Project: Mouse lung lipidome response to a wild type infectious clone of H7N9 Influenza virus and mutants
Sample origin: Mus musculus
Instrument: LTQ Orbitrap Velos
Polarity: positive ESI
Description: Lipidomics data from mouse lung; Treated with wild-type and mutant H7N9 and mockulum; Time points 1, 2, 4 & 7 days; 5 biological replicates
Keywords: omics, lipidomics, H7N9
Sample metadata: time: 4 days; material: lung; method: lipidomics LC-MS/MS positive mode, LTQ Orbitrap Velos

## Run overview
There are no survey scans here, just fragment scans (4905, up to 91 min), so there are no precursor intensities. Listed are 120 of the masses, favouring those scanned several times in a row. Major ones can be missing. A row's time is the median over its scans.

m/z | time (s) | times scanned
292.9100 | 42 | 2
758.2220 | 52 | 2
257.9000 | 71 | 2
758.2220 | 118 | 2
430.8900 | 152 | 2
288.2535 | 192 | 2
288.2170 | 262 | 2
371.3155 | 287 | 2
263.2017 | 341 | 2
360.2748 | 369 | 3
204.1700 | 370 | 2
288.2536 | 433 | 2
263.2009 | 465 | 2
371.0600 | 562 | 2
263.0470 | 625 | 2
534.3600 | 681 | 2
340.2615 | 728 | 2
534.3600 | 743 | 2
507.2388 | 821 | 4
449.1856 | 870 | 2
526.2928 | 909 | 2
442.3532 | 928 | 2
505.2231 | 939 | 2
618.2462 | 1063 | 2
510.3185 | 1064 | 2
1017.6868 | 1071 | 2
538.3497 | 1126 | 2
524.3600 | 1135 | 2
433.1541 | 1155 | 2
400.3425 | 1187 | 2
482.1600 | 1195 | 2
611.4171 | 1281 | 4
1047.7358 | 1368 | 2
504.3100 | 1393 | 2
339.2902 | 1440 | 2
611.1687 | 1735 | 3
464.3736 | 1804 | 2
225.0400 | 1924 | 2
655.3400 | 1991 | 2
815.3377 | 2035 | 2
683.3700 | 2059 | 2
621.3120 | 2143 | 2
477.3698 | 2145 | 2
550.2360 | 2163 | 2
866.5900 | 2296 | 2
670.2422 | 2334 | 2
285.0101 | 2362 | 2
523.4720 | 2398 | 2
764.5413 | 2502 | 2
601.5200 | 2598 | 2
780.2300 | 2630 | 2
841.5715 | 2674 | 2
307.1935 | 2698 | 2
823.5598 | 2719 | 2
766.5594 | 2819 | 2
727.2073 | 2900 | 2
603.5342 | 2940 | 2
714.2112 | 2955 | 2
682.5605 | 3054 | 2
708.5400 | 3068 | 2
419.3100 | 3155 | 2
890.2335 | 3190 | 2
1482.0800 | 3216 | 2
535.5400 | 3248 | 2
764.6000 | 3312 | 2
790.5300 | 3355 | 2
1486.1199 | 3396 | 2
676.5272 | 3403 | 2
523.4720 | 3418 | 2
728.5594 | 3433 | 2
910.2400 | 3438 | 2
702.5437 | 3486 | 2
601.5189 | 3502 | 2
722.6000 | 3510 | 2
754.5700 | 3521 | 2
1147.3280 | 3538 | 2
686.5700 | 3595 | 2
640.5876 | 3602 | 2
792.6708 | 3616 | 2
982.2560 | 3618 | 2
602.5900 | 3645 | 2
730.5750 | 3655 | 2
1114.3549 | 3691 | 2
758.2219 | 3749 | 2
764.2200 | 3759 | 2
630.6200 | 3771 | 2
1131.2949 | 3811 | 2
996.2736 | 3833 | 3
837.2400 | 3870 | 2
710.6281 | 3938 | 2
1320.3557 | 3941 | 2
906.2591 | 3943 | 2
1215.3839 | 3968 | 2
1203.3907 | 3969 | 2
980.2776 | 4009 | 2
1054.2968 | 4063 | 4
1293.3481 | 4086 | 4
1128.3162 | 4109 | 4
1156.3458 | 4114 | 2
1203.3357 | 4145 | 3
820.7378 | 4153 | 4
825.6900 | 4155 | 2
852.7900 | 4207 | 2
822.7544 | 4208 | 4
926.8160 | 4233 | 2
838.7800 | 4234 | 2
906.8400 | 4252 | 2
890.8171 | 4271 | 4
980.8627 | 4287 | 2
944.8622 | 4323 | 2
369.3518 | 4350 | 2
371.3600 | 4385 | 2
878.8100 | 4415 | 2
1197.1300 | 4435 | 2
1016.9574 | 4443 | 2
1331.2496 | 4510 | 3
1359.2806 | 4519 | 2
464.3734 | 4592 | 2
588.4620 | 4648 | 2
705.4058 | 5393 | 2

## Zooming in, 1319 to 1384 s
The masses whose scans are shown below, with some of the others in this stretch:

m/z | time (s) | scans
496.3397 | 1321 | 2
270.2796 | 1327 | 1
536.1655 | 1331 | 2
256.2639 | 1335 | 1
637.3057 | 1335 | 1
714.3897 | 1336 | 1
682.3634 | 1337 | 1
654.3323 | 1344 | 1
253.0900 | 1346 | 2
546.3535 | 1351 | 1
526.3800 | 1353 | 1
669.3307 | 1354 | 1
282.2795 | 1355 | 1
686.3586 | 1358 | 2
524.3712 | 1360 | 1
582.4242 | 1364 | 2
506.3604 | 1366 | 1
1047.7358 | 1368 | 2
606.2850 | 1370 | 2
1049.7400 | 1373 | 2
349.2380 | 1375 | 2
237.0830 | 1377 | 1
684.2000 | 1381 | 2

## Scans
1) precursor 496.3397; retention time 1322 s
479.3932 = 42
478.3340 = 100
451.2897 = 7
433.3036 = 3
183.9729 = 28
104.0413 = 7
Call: Best ion formula, uncertain: C24H51NO7P+. A better scan would help confirm this.

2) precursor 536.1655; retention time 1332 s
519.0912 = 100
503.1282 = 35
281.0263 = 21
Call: Reads as siloxane background ion. A better scan would help confirm this.

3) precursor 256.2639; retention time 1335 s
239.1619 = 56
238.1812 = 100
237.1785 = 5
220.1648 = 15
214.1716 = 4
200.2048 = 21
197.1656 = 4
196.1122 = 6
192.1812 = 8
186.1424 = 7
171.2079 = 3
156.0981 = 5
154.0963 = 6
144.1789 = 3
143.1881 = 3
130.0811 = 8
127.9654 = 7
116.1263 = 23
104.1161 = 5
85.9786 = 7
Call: Best ion formula, uncertain: C16H34NO+. A better scan would help confirm this. Some main peaks are unassigned, so the spectrum may be mixed.

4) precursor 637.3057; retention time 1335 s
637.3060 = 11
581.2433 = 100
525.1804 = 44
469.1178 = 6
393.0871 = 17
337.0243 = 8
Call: Tentatively CC(C)(C)c1ccc(OP2(=O)OCC3(CO2)COP(=O)(Oc2ccc(C(C)(C)C)cc2C(C)(C)C)OC3)c(C(C)(C)C)c1 (C33H50O8P2, [M+H]+). A better scan would help confirm this.
Candidates for C33H50O8P2 [M+H]+, with the chance of each: CC(C)(C)c1ccc(OP2(=O)OCC3(CO2)COP(=O)(Oc2ccc(C(C)(C)C)cc2C(C)(C)C)OC3)c(C(C)(C)C)c1 (0.59) | other (0.41)
Peak assignments: 637.3060 C33H51O8P2+ precursor | 581.2433 C29H43O8P2+ loss of C4H8 | 525.1804 C25H35O8P2+ loss of C8H16 | 469.1178 C21H27O8P2+ loss of C12H24 | 393.0871 C15H23O8P2+ | 337.0243 C11H15O8P2+

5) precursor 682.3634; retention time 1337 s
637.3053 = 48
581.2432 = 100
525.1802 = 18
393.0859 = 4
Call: Losses from the precursor: C2H7N to 637.3053. Formula candidates: C44H48N3O4+, score 0.11.

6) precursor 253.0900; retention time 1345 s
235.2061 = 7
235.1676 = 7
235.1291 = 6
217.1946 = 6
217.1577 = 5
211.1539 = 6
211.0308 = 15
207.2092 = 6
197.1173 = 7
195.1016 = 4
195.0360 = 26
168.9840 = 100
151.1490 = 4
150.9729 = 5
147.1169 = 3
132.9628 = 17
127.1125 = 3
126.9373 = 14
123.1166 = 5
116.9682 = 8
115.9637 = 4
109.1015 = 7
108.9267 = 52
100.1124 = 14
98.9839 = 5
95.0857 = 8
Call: Low-mass fragments fit 109.1015 C8H13+, 95.0857 C7H11+.

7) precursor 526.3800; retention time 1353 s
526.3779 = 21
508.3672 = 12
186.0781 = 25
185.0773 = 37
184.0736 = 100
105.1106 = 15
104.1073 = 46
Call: Best ion formula, uncertain: C26H55NO7P+. The selected precursor is its M+2 isotope peak.

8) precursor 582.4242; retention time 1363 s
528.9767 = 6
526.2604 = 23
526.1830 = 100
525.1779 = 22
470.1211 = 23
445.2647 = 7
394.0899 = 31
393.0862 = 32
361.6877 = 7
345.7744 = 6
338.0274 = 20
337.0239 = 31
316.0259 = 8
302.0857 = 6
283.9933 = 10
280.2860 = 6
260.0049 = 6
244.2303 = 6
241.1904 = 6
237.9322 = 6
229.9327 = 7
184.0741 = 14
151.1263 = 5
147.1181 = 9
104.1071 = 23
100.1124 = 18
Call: Low-mass fragments fit 104.1071 C5H14NO+, 100.1124 C6H14N+. Commonly read as 104.1071 (choline), though other structures fit.

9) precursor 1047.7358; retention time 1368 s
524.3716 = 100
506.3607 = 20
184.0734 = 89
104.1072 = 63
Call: Ion formula C52H109N2O14P2+; adduct and structure open.
Peak assignments: 506.3607 C26H53NO6P+ | 184.0734 C5H15NO4P+ | 104.1072 C5H14NO+

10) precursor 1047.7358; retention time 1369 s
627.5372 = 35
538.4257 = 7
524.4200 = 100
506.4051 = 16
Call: Ion formula C52H109N2O14P2+; adduct and structure open. A better scan would help confirm this. Some main peaks are unassigned, so the spectrum may be mixed.

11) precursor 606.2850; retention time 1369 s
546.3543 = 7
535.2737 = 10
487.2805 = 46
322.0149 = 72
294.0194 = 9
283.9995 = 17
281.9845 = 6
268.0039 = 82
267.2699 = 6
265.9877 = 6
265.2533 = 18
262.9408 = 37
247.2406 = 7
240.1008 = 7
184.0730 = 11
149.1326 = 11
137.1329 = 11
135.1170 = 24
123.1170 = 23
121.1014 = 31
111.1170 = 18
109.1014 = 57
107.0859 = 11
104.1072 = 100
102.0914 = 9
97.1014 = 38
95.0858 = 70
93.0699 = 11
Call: Low-mass fragments fit 149.1326 C11H17+, 137.1329 C10H17+, 135.1170 C10H15+, 123.1170 C9H15+, 121.1014 C9H13+, 111.1170 C8H15+, 109.1014 C8H13+, 107.0859 C8H11+, 104.1072 C5H14NO+, 102.0914 C5H12NO+, 97.1014 C7H13+, 95.0858 C7H11+, 93.0699 C7H9+. Commonly read as 104.1072 (choline), though other structures fit.

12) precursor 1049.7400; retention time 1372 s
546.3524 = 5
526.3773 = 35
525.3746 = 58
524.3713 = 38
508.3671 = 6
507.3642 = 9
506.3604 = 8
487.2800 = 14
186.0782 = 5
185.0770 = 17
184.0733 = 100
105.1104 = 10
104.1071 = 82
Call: Best ion formula, uncertain: C52H109N2O14P2+. The selected precursor is its M+2 isotope peak.

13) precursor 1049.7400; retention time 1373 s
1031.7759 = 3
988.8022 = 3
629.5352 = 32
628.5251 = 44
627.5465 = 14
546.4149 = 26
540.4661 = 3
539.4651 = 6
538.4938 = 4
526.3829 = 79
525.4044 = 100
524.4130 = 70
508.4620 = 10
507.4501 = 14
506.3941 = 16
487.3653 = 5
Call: Ion formula C52H109N2O14P2+; adduct and structure open. The selected precursor is its M+2 isotope peak.

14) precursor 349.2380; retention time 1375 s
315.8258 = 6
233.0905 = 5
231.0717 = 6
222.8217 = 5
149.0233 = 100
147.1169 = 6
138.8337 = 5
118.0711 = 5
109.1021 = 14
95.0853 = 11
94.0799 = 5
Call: Likely formula C21H32O4 ([M+H]+, ion C21H33O4+).
Peak assignments: 149.0233 C8H5O3+ | 147.1169 C11H15+ | 109.1021 C8H13+ | 95.0853 C7H11+

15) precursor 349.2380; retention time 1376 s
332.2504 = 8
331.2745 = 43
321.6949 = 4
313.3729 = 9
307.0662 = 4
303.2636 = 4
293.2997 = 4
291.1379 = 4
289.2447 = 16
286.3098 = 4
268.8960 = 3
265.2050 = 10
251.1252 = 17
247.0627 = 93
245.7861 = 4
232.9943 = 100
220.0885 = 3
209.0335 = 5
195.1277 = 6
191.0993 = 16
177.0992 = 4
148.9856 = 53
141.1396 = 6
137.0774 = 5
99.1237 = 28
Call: Ion formula C21H33O4+; adduct and structure open. A better scan would help confirm this. Some main peaks are unassigned, so the spectrum may be mixed.

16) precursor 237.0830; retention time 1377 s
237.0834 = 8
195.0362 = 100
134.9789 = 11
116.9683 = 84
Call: Reads as inorganic or metal-containing ion.

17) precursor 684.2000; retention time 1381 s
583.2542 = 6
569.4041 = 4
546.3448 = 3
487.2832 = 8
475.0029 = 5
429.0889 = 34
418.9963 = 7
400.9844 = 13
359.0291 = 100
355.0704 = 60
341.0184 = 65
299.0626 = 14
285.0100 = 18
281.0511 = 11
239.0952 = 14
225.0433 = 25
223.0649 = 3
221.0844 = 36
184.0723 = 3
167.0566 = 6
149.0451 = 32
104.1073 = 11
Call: Low-mass fragments fit 167.0566 C6H7N4O2+, 104.1073 C5H14NO+.

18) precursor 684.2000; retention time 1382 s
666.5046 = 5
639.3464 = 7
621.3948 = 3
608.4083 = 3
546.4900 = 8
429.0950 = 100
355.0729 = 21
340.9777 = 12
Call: Reads as siloxane background ion. A better scan would help confirm this.

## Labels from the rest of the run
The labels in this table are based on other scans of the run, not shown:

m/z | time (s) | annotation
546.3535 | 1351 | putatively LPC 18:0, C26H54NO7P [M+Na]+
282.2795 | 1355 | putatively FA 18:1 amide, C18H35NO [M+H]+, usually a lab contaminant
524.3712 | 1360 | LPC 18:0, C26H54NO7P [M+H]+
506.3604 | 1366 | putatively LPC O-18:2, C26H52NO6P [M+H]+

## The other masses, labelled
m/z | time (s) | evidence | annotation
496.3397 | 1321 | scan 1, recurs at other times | tentatively C24H51NO7P+ (perhaps background, or a peak's tail)
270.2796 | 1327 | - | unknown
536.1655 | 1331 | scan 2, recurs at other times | probably a siloxane background ion (perhaps background, or a peak's tail)
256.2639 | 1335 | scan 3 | tentatively C16H34NO+ (the spectrum may be mixed)
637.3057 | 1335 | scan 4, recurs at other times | tentatively CC(C)(C)c1ccc(OP2(=O)OCC3(CO2)COP(=O)(Oc2ccc(C(C)(C)C)cc2C(C)(C)C)OC3)c(C(C)(C)C)c1, C33H50O8P2 [M+H]+, usually a lab contaminant (perhaps background, or a peak's tail)
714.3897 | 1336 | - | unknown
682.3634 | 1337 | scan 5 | unknown
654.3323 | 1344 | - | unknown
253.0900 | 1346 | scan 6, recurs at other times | unknown (perhaps background, or a peak's tail)
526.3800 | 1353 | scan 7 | perhaps an isotope peak of C26H55NO7P+
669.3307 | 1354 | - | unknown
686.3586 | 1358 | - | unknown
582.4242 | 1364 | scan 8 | unknown
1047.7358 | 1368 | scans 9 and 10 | C52H109N2O14P2+
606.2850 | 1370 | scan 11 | unknown
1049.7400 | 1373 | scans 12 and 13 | perhaps an isotope peak of C52H109N2O14P2+
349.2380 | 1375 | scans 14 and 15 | probably C21H32O4 [M+H]+
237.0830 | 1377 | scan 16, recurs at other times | probably an inorganic or metal-containing ion (perhaps background, or a peak's tail)
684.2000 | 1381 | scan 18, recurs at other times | probably a siloxane background ion (perhaps background, or a peak's tail)